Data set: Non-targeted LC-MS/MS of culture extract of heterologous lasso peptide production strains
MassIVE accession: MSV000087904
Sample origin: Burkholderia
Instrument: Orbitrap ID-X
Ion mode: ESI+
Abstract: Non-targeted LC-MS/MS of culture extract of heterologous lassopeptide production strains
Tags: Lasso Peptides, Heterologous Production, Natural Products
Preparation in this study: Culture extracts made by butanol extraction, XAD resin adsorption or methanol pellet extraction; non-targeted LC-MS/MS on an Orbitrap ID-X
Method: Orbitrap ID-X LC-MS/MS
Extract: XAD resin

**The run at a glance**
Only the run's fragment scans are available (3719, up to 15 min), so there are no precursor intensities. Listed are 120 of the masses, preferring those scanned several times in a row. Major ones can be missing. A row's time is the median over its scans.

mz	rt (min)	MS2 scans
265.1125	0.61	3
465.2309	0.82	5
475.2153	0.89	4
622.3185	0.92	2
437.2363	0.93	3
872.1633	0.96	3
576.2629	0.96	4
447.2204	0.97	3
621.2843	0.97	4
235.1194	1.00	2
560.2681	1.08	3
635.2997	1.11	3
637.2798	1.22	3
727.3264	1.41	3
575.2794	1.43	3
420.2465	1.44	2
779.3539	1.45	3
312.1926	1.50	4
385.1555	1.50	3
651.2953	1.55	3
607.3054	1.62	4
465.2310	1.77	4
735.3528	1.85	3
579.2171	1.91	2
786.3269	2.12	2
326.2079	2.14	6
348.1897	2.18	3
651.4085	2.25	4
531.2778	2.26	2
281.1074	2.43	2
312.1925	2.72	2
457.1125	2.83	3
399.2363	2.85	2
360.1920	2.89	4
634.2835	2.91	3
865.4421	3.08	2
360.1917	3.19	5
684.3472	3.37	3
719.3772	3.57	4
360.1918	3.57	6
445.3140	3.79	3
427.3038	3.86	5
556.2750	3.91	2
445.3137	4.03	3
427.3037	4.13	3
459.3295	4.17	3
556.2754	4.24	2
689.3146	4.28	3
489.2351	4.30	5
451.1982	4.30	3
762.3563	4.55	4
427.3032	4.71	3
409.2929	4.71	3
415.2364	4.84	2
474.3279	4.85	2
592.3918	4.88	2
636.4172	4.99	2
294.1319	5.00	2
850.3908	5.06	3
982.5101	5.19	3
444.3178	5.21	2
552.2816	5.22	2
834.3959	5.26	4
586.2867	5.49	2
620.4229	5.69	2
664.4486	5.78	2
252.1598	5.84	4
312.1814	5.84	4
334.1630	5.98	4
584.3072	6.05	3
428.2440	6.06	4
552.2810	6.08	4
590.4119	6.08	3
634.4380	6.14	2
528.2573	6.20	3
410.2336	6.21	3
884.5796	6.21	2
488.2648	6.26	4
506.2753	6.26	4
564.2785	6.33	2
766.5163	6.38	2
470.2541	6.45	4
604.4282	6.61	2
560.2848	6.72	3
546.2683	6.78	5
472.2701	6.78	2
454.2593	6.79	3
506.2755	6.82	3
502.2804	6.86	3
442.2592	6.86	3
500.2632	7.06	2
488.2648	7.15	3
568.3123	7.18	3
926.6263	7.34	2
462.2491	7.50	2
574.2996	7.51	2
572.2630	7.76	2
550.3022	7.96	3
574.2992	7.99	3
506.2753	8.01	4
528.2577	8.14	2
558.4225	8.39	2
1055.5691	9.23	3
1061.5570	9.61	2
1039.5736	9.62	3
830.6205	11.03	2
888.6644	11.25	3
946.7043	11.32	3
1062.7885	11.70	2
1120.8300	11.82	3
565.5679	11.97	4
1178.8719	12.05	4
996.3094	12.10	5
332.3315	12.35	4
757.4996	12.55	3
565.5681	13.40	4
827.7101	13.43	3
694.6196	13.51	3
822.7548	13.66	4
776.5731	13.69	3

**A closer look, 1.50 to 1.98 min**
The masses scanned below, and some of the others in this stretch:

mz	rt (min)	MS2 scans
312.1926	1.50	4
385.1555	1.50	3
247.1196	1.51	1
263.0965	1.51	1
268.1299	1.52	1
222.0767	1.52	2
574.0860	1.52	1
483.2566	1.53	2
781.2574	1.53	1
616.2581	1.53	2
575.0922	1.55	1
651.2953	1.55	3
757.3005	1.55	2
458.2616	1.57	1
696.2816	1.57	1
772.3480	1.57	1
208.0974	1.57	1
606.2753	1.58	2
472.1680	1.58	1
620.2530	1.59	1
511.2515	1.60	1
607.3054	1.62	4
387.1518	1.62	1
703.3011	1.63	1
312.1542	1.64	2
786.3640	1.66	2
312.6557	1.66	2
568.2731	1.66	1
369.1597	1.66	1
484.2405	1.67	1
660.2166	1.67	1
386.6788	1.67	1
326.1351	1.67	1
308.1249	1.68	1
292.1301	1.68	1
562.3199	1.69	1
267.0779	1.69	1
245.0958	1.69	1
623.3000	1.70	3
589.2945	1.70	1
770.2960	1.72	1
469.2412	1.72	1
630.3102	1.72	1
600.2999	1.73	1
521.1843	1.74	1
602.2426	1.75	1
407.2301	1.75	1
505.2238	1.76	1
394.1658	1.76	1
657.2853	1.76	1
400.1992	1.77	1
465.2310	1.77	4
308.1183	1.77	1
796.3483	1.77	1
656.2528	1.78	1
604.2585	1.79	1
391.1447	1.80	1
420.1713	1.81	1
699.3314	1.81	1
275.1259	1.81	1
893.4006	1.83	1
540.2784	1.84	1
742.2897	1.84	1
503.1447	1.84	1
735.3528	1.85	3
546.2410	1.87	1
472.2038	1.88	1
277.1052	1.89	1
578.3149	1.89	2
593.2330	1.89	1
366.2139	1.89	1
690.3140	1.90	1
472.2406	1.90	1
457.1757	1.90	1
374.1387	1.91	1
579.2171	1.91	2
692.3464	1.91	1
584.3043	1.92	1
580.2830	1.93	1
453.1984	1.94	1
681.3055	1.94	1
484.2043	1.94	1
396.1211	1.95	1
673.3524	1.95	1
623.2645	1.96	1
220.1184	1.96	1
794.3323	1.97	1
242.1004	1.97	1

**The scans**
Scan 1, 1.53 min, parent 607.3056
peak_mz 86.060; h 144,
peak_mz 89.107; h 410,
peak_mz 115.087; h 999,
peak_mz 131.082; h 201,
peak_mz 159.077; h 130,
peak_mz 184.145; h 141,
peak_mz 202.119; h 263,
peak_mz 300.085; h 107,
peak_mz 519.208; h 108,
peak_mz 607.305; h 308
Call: Ion C23H43N8O11+, likely [M+H]+ of C23H42N8O11; structure open. This scan alone may not settle the call.
Possible structures for C23H42N8O11 [M+H]+ (probability): NCCCCNC(=O)C(CCCN(O)C=O)NC(=O)C(CO)NC(=O)C(NC(=O)C(CCCN)NC=O)C(O)C(=O)O (in silico), p=0.11; none of these, p=0.89
Peak formulas, by exact mass: m/z 86.060 C4H8NO+; m/z 89.107 C4H13N2+; m/z 115.087 C5H11N2O+; m/z 131.082 C5H11N2O2+; m/z 159.077 C6H11N2O3+; m/z 184.145 C9H18N3O+; m/z 202.119 C8H16N3O3+; m/z 300.085 C12H10N7O3+; m/z 607.305 C23H43N8O11+ (precursor)

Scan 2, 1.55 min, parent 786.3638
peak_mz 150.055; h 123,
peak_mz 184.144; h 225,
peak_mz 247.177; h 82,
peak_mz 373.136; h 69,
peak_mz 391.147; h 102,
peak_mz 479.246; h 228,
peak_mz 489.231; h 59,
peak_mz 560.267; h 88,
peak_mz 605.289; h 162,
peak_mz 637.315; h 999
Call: Not annotated.

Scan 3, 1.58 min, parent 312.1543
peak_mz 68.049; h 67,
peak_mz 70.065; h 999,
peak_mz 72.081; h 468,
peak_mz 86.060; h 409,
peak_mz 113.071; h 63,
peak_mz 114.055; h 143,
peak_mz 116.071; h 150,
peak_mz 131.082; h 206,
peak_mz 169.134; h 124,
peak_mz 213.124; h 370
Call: Low-mass fragments fit 169.134 C9H17N2O+, 131.082 C5H11N2O2+, 116.071 C5H10NO2+, 114.055 C5H8NO2+, 113.071 C5H9N2O+, 86.060 C4H8NO+, 72.081 C4H10N+, 70.065 C4H8N+, 68.049 C4H6N+.

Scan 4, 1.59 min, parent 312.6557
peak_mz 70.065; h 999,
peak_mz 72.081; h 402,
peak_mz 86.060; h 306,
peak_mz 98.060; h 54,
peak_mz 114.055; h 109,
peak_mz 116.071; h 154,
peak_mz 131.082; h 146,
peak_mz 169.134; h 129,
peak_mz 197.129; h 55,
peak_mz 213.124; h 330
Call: Low-mass fragments fit 98.060 C5H8NO+, 86.060 C4H8NO+, 72.081 C4H10N+, 70.065 C4H8N+.

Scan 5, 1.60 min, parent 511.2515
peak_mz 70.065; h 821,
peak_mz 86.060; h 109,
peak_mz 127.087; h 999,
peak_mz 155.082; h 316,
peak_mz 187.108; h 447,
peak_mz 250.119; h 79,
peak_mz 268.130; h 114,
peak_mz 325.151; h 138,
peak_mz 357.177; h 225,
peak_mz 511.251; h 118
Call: [M+H]+ of C22H34N6O8; a weak lead is CC(NC(=O)C1CCCN1C(=O)CNC(=O)C1CC(O)CN1C(=O)C1CCCN1C(=O)CN)C(=O)O or something close to it. Class: Polypeptides.
Peak formulas, by exact mass: m/z 70.065 C4H8N+; m/z 86.060 C4H8NO+; m/z 127.087 C6H11N2O+; m/z 155.082 C7H11N2O2+; m/z 187.108 C8H15N2O3+; m/z 250.119 C12H16N3O3+; m/z 268.130 C12H18N3O4+; m/z 325.151 C14H21N4O5+ loss of C8H14N2O3; m/z 357.177 C15H25N4O6+ loss of C7H10N2O2; m/z 511.251 C22H35N6O8+ (precursor)

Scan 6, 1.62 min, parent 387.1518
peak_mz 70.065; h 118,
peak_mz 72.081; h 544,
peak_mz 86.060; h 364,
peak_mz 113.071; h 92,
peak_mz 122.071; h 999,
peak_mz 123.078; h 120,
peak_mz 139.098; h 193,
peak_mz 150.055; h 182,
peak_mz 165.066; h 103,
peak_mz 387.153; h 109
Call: Candidate ion formulas, none certain: C15H23N4O8+ 0.74. The first would be C15H22N4O8 as [M+H]+. Assuming C15H23N4O8+: assigned ions: 165.066 C8H9N2O2+, 150.055 C8H8NO2+, 139.098 C6H11N4+, 122.071 C6H8N3+, 113.071 C5H9N2O+, 86.060 C4H8NO+, 72.081 C4H10N+, 70.065 C4H8N+.

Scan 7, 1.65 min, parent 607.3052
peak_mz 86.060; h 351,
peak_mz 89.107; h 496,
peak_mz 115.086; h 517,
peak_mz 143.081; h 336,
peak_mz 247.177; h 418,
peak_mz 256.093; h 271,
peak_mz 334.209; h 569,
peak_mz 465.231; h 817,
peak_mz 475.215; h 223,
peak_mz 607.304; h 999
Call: Ion C23H43N8O11+, likely [M+H]+ of C23H42N8O11; structure open. Class: Carboxylic acids and derivatives.
Possible structures for C23H42N8O11 [M+H]+ (probability): NCCCCNC(=O)C(CCCN(O)C=O)NC(=O)C(CO)NC(=O)C(NC(=O)C(CCCN)NC=O)C(O)C(=O)O (in silico), p=0.13; none of these, p=0.87
Peak formulas, by exact mass: m/z 86.060 C4H8NO+; m/z 89.107 C4H13N2+; m/z 115.086 C5H11N2O+; m/z 143.081 C6H11N2O2+; m/z 247.177 C10H23N4O3+; m/z 256.093 C10H14N3O5+; m/z 334.209 C13H28N5O5+; m/z 465.231 C17H33N6O9+ loss of C6H10N2O2; m/z 475.215 C18H31N6O9+ loss of C5H12N2O2; m/z 607.304 C23H43N8O11+ (precursor)

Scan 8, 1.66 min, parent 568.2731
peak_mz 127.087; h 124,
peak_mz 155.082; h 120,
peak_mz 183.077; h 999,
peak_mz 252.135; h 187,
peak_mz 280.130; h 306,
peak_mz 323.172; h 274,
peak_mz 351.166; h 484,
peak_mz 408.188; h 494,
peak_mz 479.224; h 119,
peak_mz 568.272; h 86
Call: Ion C24H38N7O9+, likely [M+H]+ of C24H37N7O9; structure open.
Peak formulas, by exact mass: m/z 127.087 C6H11N2O+; m/z 155.082 C7H11N2O2+; m/z 183.077 C8H11N2O3+; m/z 252.135 C12H18N3O3+; m/z 408.188 C18H26N5O6+ loss of C6H12N2O3; m/z 479.224 C21H31N6O7+ loss of C3H7NO2; m/z 568.272 C24H38N7O9+ (precursor)

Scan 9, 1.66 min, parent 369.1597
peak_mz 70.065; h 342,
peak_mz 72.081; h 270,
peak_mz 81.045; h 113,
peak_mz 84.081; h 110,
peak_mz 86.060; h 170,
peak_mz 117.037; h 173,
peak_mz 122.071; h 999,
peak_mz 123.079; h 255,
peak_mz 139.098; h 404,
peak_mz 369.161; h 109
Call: Low-mass fragments fit 122.071 C6H8N3+, 86.060 C4H8NO+, 84.081 C5H10N+, 81.045 C4H5N2+, 72.081 C4H10N+, 70.065 C4H8N+. Candidate ion formulas, none certain: C16H25N4O4S+ 0.26.

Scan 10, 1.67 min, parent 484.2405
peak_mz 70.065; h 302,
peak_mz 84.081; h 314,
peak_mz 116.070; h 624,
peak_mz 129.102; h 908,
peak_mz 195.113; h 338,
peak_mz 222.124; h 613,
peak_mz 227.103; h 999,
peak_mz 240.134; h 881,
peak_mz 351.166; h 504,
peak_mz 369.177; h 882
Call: Ion C21H34N5O8+, likely [M+H]+ of C21H33N5O8; structure open.
Possible structures (probability): NCCCCC(NC(=O)C1CCC(=O)N1)C(=O)NC(CCC(=O)O)C(=O)N1CCCC1C(=O)O as [M+H]+ (in silico), p=0.07; NCCCCC(NC(=O)C(N)CCC(=O)O)C(=O)NC(CCC(=O)O)C(=O)N1CCCC1C(=O)O as [M+H-H2O]+ (in silico), p=0.05; none of these, p=0.88
Peak formulas, by exact mass: m/z 70.065 C4H8N+; m/z 84.081 C5H10N+; m/z 116.070 C5H10NO2+; m/z 129.102 C6H13N2O+; m/z 195.113 C10H15N2O2+; m/z 222.124 C11H16N3O2+; m/z 227.103 C10H15N2O4+; m/z 240.134 C11H18N3O3+; m/z 351.166 C16H23N4O5+ loss of C5H11NO3; m/z 369.177 C16H25N4O6+ loss of C5H9NO2

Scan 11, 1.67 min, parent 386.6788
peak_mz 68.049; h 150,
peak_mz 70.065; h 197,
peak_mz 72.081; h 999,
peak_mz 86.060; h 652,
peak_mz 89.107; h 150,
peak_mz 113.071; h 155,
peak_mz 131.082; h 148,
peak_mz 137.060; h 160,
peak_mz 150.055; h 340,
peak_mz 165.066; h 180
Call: Low-mass fragments fit 131.082 C5H11N2O2+, 113.071 C5H9N2O+, 89.107 C4H13N2+, 86.060 C4H8NO+, 72.081 C4H10N+, 70.065 C4H8N+, 68.049 C4H6N+.

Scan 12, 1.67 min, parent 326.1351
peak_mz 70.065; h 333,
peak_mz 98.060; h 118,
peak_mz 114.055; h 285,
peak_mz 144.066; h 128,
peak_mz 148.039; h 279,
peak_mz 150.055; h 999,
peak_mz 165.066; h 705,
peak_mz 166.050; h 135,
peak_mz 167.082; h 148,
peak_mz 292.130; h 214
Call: Ion C14H20N3O6+, likely [M+H]+ of C14H19N3O6; structure open.
Peak formulas, by exact mass: m/z 70.065 C4H8N+; m/z 98.060 C5H8NO+; m/z 114.055 C5H8NO2+; m/z 144.066 C6H10NO3+ loss of C8H10N2O3; m/z 148.039 C8H6NO2+ loss of C6H14N2O4; m/z 150.055 C8H8NO2+ loss of C6H12N2O4; m/z 165.066 C8H9N2O2+ loss of C6H11NO4; m/z 166.050 C8H8NO3+ loss of C6H12N2O3; m/z 167.082 C8H11N2O2+ loss of C6H9NO4

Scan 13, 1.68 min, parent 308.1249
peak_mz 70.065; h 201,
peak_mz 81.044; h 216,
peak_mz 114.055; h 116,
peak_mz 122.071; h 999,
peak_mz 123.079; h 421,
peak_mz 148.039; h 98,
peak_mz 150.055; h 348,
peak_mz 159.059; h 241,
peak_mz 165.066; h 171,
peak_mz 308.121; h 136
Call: Elutes with scan 12, and the two masses fit one molecule, C14H19N3O6, as [M+H]+ there and [M+H-H2O]+ here. The ion is then C14H18N3O5+.
Peak formulas, by exact mass: m/z 70.065 C4H8N+; m/z 81.044 C4H5N2+; m/z 114.055 C5H8NO2+ loss of C9H10N2O3; m/z 122.071 C6H8N3+ loss of C8H10O5; m/z 123.079 C6H9N3+•; m/z 148.039 C8H6NO2+ loss of C6H12N2O3; m/z 150.055 C8H8NO2+ loss of C6H10N2O3; m/z 165.066 C8H9N2O2+ loss of C6H9NO3; m/z 308.121 C14H18N3O5+ (precursor)

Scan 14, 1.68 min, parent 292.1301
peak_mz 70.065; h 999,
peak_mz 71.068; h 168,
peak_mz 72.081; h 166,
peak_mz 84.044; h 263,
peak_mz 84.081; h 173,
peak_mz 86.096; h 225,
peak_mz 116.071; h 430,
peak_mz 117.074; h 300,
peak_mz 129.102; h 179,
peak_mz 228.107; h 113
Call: Ion C14H18N3O4+, likely [M+H]+ of C14H17N3O4; structure open. This scan alone may not settle the call.
Possible structures for C14H17N3O4 [M+H]+ (probability): COC(=O)CNC(=O)C1CC2(O)c3ccccc3NC2N1, p=0.16; none of these, p=0.84
Peak formulas, by exact mass: m/z 70.065 C4H8N+; m/z 72.081 C4H10N+; m/z 84.044 C4H6NO+; m/z 84.081 C5H10N+; m/z 86.096 C5H12N+; m/z 116.071 C5H10NO2+ loss of C9H8N2O2; m/z 129.102 C6H13N2O+ loss of C8H5NO3

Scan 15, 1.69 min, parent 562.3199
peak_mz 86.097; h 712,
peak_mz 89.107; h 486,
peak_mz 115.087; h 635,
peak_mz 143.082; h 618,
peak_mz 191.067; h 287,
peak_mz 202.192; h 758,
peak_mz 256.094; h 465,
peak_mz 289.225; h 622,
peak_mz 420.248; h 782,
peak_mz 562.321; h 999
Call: Low-mass fragments fit 143.082 C6H11N2O2+, 115.087 C5H11N2O+, 89.107 C4H13N2+, 86.097 C5H12N+.

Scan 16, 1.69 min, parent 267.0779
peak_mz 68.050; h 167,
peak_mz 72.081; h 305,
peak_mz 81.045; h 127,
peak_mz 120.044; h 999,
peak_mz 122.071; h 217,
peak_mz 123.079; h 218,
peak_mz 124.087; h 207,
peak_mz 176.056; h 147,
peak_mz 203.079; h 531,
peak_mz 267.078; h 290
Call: [M+Na]+ of C10H16N2O3S; a weak lead is Cyclo(L-Pro-OMet), C[S+]([O-])CCC1NC(=O)C2CCCN2C1=O or something close to it. Class: Carboxylic acids and derivatives. This ion alone may not settle the call.
Peak formulas, by exact mass: m/z 68.050 C4H6N+ loss of C6H10NNaO3S; m/z 72.081 C4H10N+ loss of C6H6NNaO3S; m/z 81.045 C4H5N2+ loss of C6H11NaO3S; m/z 120.044 C7H6NO+; m/z 176.056 C7H9N2NaO2+•; m/z 203.079 C9H12N2NaO2+ loss of CH4OS; m/z 267.078 C10H16N2NaO3S+ (precursor)

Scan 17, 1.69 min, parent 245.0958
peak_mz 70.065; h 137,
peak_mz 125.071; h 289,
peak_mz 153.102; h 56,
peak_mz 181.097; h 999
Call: Elutes with scan 16, and together they fit one molecule, C10H16N2O3S, as [M+Na]+ there and [M+H]+ here. [M+H]+ of C10H16N2O3S; a weak lead is Cyclo(L-Pro-OMet), C[S+]([O-])CCC1NC(=O)C2CCCN2C1=O or something close to it. Class: Carboxylic acids and derivatives.
Peak formulas, by exact mass: m/z 70.065 C4H8N+ loss of C6H9NO3S; m/z 125.071 C6H9N2O+ loss of C4H8O2S; m/z 153.102 C8H13N2O+ loss of C2H4O2S; m/z 181.097 C9H13N2O2+ loss of CH4OS

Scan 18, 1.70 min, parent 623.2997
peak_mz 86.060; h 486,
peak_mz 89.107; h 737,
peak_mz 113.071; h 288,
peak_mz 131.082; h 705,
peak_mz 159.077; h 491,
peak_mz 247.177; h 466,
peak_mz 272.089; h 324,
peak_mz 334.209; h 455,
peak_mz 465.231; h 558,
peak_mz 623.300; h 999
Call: Ion C23H43N8O12+, likely [M+H]+ of C23H42N8O12; structure open. Class: Carboxylic acids and derivatives.
Possible structures for C23H42N8O12 [M+H]+ (probability): Malleobactin X, NCCCCNC(=O)C(CCCN(O)C=O)NC(=O)C(CO)NC(=O)C(NC(=O)C(N)CCCN(O)C=O)C(O)C(=O)O, p=0.18; Malleobactin B, NCCCCNC(=O)C(CCCN(O)C=O)NC(=O)C(CO)NC(=O)C(NC(=O)C(CCCNO)NC=O)C(O)C(=O)O, p=0.15; none of these, p=0.67
Peak formulas, by exact mass: m/z 86.060 C4H8NO+; m/z 89.107 C4H13N2+; m/z 113.071 C5H9N2O+; m/z 131.082 C5H11N2O2+; m/z 159.077 C6H11N2O3+; m/z 247.177 C10H23N4O3+; m/z 334.209 C13H28N5O5+; m/z 465.231 C17H33N6O9+ loss of C6H10N2O3; m/z 623.300 C23H43N8O12+ (precursor)

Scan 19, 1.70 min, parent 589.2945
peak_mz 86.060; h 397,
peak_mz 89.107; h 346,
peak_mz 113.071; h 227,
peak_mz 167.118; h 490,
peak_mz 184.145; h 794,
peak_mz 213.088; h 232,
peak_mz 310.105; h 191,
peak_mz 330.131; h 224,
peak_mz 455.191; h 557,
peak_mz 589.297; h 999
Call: Comes out with scan 1, and together they fit one molecule, C23H42N8O11, as [M+H]+ there and [M+H-H2O]+ here. That would make the ion C23H41N8O10+.
Peak formulas, by exact mass: m/z 86.060 C4H8NO+; m/z 89.107 C4H13N2+; m/z 113.071 C5H9N2O+; m/z 167.118 C9H15N2O+; m/z 184.145 C9H18N3O+; m/z 310.105 C14H12N7O2+; m/z 589.297 C23H41N8O10+ (precursor)

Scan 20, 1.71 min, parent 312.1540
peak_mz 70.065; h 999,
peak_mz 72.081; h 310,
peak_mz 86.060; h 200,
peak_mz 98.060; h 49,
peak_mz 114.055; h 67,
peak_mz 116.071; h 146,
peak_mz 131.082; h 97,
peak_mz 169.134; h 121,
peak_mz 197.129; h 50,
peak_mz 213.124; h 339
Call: Low-mass fragments fit 169.134 C9H17N2O+, 131.082 C5H11N2O2+, 116.071 C5H10NO2+, 114.055 C5H8NO2+, 86.060 C4H8NO+, 72.081 C4H10N+, 70.065 C4H8N+.

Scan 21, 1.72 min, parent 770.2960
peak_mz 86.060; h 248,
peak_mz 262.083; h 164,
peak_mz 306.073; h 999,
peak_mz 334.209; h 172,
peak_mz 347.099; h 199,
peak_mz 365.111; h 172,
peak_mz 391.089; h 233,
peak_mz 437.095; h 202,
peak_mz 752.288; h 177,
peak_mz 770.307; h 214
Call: Low-mass fragments fit 86.060 C4H8NO+.

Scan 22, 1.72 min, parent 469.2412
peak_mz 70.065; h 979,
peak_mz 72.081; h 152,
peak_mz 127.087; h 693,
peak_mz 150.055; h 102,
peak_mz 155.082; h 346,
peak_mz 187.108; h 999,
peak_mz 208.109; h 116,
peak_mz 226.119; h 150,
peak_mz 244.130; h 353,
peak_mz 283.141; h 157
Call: [M+H]+ of C20H32N6O7; a weak lead is CC(NC(=O)C1CCCN1C(=O)CNC(=O)C(C)NC(=O)C1CCCN1C(=O)CN)C(=O)O or something close to it. Class: Polypeptides.
Peak formulas, by exact mass: m/z 70.065 C4H8N+; m/z 72.081 C4H10N+; m/z 127.087 C6H11N2O+; m/z 150.055 C8H8NO2+; m/z 155.082 C7H11N2O2+; m/z 187.108 C8H15N2O3+; m/z 208.109 C10H14N3O2+; m/z 226.119 C10H16N3O3+; m/z 244.130 C10H18N3O4+; m/z 283.141 C12H19N4O4+ loss of C8H14N2O3

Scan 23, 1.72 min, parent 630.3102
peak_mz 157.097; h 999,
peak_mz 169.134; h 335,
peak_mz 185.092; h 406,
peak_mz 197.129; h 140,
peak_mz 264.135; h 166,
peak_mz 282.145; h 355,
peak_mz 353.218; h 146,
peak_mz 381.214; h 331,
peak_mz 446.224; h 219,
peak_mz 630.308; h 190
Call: Best ion formula, uncertain: C26H44N7O11+. This ion alone may not settle the call.
Peak formulas, by exact mass: m/z 157.097 C7H13N2O2+; m/z 169.134 C9H17N2O+; m/z 185.092 C8H13N2O3+; m/z 197.129 C10H17N2O2+; m/z 264.135 C13H18N3O3+; m/z 381.214 C18H29N4O5+; m/z 446.224 C18H32N5O8+ loss of C8H12N2O3; m/z 630.308 C26H44N7O11+ (precursor)

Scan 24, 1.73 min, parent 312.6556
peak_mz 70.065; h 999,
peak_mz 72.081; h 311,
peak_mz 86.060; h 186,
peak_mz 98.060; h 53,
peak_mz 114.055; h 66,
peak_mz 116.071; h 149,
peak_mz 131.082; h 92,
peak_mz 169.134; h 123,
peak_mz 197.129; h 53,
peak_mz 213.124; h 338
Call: Low-mass fragments fit 98.060 C5H8NO+, 86.060 C4H8NO+, 72.081 C4H10N+, 70.065 C4H8N+.

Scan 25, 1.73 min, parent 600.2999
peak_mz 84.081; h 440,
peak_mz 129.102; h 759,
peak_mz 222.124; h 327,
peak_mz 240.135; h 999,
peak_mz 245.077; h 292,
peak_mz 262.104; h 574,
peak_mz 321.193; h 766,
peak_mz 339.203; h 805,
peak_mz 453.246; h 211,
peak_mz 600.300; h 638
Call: Ion C25H42N7O10+, likely [M+H]+ of C25H41N7O10; structure open. Class: Peptidomimetics.
Possible structures for C25H41N7O10 [M+H]+ (probability): CC(C)C(NC(=O)C(CCCCN)NC(=O)C1CCC(=O)N1)C(=O)NC(CC(N)=O)C(=O)NC(CCC(=O)O)C(=O)O (in silico), p=0.13; none of these, p=0.87
Peak formulas, by exact mass: m/z 84.081 C5H10N+; m/z 129.102 C6H13N2O+; m/z 222.124 C11H16N3O2+; m/z 240.135 C11H18N3O3+; m/z 245.077 C9H13N2O6+; m/z 321.193 C16H25N4O3+; m/z 339.203 C16H27N4O4+; m/z 600.300 C25H42N7O10+ (precursor)

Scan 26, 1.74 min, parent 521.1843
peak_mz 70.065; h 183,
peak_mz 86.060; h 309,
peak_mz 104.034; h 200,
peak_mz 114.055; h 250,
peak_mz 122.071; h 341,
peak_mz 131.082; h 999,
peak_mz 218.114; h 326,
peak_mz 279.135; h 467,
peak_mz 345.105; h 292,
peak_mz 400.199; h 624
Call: Low-mass fragments fit 131.082 C5H11N2O2+, 122.071 C6H8N3+, 114.055 C5H8NO2+, 104.034 C3H6NO3+, 86.060 C4H8NO+, 70.065 C4H8N+.

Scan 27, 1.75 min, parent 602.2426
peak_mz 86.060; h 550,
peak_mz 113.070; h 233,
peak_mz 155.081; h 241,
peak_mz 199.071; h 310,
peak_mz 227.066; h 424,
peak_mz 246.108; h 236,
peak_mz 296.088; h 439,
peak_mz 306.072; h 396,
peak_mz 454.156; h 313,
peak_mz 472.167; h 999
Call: Low-mass fragments fit 113.070 C5H9N2O+, 86.060 C4H8NO+.

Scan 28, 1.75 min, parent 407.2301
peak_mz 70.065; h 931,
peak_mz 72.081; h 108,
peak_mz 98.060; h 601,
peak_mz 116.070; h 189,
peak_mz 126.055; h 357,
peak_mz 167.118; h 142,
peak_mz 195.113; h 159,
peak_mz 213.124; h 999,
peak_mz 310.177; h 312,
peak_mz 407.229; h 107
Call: Ion C20H31N4O5+, likely [M+H]+ of C20H30N4O5; structure open.
Possible structures for C20H30N4O5 [M+H]+ (probability): O=C(O)C1CCCN1C(=O)C1CCCN1C(=O)C1CCCN1C(=O)C1CCCN1 (in silico), p=0.22; O=C(OC(=O)C1CCCN1C(=O)C1CCCN1)C1CCCN1C(=O)C1CCCN1, p=0.04; none of these, p=0.74
Peak formulas, by exact mass: m/z 70.065 C4H8N+; m/z 72.081 C4H10N+; m/z 98.060 C5H8NO+; m/z 116.070 C5H10NO2+; m/z 126.055 C6H8NO2+; m/z 167.118 C9H15N2O+; m/z 195.113 C10H15N2O2+; m/z 213.124 C10H17N2O3+ loss of C10H14N2O2; m/z 310.177 C15H24N3O4+ loss of C5H7NO; m/z 407.229 C20H31N4O5+ (precursor)

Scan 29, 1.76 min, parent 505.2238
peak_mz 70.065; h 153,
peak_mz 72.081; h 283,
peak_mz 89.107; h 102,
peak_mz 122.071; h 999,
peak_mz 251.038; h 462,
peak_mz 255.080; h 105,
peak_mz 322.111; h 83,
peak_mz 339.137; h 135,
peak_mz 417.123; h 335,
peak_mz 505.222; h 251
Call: Low-mass fragments fit 122.071 C6H8N3+, 89.107 C4H13N2+, 72.081 C4H10N+, 70.065 C4H8N+.

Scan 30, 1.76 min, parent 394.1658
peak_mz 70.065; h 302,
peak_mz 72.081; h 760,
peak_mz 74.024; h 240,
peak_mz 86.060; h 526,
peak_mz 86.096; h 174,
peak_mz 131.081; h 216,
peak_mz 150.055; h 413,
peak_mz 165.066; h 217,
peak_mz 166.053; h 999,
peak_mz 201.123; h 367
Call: Low-mass fragments fit 131.081 C5H11N2O2+, 86.096 C5H12N+, 86.060 C4H8NO+, 74.024 C2H4NO2+, 72.081 C4H10N+, 70.065 C4H8N+. Candidate ion formulas, none certain: C15H28N3O7S+ 0.12.

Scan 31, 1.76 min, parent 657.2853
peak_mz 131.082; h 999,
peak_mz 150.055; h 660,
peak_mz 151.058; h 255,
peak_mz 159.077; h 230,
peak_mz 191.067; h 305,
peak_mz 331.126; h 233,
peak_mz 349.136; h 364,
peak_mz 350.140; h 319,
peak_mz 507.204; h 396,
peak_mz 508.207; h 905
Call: Low-mass fragments fit 159.077 C6H11N2O3+, 131.082 C5H11N2O2+.

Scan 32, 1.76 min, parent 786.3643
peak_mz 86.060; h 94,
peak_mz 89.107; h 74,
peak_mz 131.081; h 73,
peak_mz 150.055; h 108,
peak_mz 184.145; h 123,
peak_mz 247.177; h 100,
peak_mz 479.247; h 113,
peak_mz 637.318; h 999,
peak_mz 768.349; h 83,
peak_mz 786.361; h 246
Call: Low-mass fragments fit 131.081 C5H11N2O2+, 89.107 C4H13N2+, 86.060 C4H8NO+.

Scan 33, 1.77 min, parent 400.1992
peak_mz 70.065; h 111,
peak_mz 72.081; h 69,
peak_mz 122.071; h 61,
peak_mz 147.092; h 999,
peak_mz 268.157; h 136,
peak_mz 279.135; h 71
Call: Losses from the precursor: C5H8O4 to 268.157. Low-mass fragments fit 147.092 C9H11N2+, 122.071 C6H8N3+, 72.081 C4H10N+, 70.065 C4H8N+. Candidate ion formulas, none certain: C20H26N5O4+ 0.25.

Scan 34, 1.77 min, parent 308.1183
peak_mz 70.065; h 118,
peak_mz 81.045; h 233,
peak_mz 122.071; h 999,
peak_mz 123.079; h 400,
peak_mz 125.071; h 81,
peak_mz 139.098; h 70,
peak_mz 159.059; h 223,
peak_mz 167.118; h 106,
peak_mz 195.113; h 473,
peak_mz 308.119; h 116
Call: Best ion formula, uncertain: C13H18N5O2S+. This scan alone may not settle the call.
Peak formulas, by exact mass: m/z 70.065 C4H8N+; m/z 81.045 C4H5N2+; m/z 122.071 C6H8N3+ loss of C7H10N2O2S; m/z 123.079 C6H9N3+•; m/z 125.071 C6H9N2O+ loss of C7H9N3OS; m/z 139.098 C6H11N4+ loss of C7H7NO2S; m/z 159.059 C6H11N2OS+ loss of C7H7N3O; m/z 167.118 C9H15N2O+ loss of C4H3N3OS; m/z 195.113 C10H15N2O2+ loss of C3H3N3S; m/z 308.119 C13H18N5O2S+ (precursor)

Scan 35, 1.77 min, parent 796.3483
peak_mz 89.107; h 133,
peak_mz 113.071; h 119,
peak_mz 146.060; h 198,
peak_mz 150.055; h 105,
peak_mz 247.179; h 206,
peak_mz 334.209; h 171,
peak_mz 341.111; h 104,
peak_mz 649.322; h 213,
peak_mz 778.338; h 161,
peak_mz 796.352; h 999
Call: Losses from the precursor: H2O to 778.338. Low-mass fragments fit 113.071 C5H9N2O+, 89.107 C4H13N2+.

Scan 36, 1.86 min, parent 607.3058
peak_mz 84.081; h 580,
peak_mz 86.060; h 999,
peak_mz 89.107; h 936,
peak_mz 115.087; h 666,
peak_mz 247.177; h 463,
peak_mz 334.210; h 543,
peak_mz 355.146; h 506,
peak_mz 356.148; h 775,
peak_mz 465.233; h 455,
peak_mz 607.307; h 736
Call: Low-mass fragments fit 115.087 C5H11N2O+, 89.107 C4H13N2+, 86.060 C4H8NO+, 84.081 C5H10N+.

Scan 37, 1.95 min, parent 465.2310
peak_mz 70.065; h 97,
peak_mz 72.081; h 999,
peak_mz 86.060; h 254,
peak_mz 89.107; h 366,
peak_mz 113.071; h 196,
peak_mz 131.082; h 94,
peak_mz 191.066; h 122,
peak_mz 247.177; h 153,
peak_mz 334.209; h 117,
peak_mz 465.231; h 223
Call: Ion C17H33N6O9+, likely [M+H]+ of C17H32N6O9; structure open. Class: Carboxylic acids and derivatives.
Possible structures for C17H32N6O9 [M+H]+ (probability): NCCCCNC(=O)C(CCCN(O)C=O)NC(=O)C(CO)NC(=O)C(N)C(O)C(=O)O (in silico), p=0.17; none of these, p=0.83
Peak formulas, by exact mass: m/z 70.065 C4H8N+; m/z 72.081 C4H10N+; m/z 86.060 C4H8NO+; m/z 89.107 C4H13N2+; m/z 113.071 C5H9N2O+; m/z 131.082 C5H11N2O2+; m/z 191.066 C6H11N2O5+; m/z 247.177 C10H23N4O3+; m/z 334.209 C13H28N5O5+ loss of C4H5NO4; m/z 465.231 C17H33N6O9+ (precursor)

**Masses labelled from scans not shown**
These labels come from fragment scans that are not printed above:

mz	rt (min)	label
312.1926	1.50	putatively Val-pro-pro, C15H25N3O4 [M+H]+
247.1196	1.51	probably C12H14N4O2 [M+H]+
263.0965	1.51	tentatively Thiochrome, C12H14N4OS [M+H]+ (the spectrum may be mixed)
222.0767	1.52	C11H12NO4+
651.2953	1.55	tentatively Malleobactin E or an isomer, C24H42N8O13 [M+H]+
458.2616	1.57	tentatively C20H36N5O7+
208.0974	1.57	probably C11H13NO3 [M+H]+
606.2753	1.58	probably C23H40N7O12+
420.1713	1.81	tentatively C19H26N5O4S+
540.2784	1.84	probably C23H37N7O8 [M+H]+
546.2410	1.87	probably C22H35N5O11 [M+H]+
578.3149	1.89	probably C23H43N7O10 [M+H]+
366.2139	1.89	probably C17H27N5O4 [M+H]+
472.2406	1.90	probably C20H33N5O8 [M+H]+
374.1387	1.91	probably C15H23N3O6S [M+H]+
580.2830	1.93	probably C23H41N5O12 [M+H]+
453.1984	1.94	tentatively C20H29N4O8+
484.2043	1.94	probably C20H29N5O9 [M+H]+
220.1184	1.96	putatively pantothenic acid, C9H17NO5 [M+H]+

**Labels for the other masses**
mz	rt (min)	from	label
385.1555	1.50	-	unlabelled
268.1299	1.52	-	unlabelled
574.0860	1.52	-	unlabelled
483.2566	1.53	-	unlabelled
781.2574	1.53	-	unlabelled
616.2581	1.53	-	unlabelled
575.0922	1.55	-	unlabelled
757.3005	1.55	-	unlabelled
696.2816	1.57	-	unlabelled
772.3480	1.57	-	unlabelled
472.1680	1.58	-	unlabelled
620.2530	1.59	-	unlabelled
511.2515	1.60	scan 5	tentatively CC(NC(=O)C1CCCN1C(=O)CNC(=O)C1CC(O)CN1C(=O)C1CCCN1C(=O)CN)C(=O)O or an isomer, C22H34N6O8 [M+H]+
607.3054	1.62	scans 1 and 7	probably C23H42N8O11 [M+H]+
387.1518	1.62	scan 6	unlabelled
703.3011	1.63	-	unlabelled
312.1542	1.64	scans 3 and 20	unlabelled
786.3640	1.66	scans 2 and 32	unlabelled
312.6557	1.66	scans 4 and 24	unlabelled
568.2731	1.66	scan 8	probably C24H37N7O9 [M+H]+
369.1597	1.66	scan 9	unlabelled
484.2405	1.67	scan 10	probably C21H33N5O8 [M+H]+
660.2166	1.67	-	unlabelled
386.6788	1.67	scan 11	unlabelled
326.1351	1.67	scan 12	probably C14H19N3O6 [M+H]+
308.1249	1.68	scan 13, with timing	probably [M+H-H2O]+ of the molecule that gives 326.1351 (C14H19N3O6)
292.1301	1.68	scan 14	probably C14H17N3O4 [M+H]+
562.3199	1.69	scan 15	unlabelled
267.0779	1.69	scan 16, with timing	probably [M+Na]+ of the molecule that gives 245.0958 (tentatively Cyclo(L-Pro-OMet) or an isomer)
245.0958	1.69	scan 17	tentatively Cyclo(L-Pro-OMet) or an isomer, C10H16N2O3S [M+H]+
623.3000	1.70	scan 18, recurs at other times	probably C23H42N8O12 [M+H]+ (perhaps background, or a peak's tail)
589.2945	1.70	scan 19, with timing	probably [M+H-H2O]+ of the molecule that gives 607.3054 (C23H42N8O11)
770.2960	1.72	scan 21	unlabelled
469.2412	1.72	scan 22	tentatively CC(NC(=O)C1CCCN1C(=O)CNC(=O)C(C)NC(=O)C1CCCN1C(=O)CN)C(=O)O or an isomer, C20H32N6O7 [M+H]+
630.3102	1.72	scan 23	tentatively C26H44N7O11+
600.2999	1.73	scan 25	probably C25H41N7O10 [M+H]+
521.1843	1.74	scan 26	unlabelled
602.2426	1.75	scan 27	unlabelled
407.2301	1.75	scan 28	probably C20H30N4O5 [M+H]+
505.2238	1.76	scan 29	unlabelled
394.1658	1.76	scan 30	unlabelled
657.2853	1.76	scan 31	unlabelled
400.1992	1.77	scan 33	unlabelled
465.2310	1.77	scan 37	probably C17H32N6O9 [M+H]+
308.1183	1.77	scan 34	tentatively C13H18N5O2S+
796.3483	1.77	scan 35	unlabelled
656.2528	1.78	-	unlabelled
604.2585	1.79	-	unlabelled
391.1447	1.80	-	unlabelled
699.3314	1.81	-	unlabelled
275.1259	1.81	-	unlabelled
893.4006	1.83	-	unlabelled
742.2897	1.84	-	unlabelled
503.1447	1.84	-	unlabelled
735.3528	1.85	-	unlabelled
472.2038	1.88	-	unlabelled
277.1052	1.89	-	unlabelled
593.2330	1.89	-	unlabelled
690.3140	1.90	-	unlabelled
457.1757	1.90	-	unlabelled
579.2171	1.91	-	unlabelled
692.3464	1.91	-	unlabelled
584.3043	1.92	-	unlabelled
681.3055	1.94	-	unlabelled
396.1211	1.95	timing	probably [M+Na]+ of the molecule that gives 374.1387 (C15H23N3O6S)
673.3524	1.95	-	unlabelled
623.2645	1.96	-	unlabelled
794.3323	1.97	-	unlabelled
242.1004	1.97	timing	probably [M+Na]+ of the molecule that gives 220.1184 (putatively pantothenic acid)

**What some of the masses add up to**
- At 1.62 min, 2 masses probably come from one molecule, C23H42N8O11: 607.3054 [M+H]+ and 589.2945 [M+H-H2O]+.
- At 1.67 min, 2 masses probably come from one molecule, C14H19N3O6: 326.1351 [M+H]+ and 308.1249 [M+H-H2O]+.
- At 1.69 min, 2 masses probably come from one molecule, tentatively Cyclo(L-Pro-OMet) or an isomer (C10H16N2O3S): 245.0958 [M+H]+ and 267.0779 [M+Na]+.
- At 1.91 min, 2 masses probably come from one molecule, C15H23N3O6S: 374.1387 [M+H]+ and 396.1211 [M+Na]+.
- At 1.96 min, 2 masses probably come from one molecule, putatively pantothenic acid (C9H17NO5): 220.1184 [M+H]+ and 242.1004 [M+Na]+.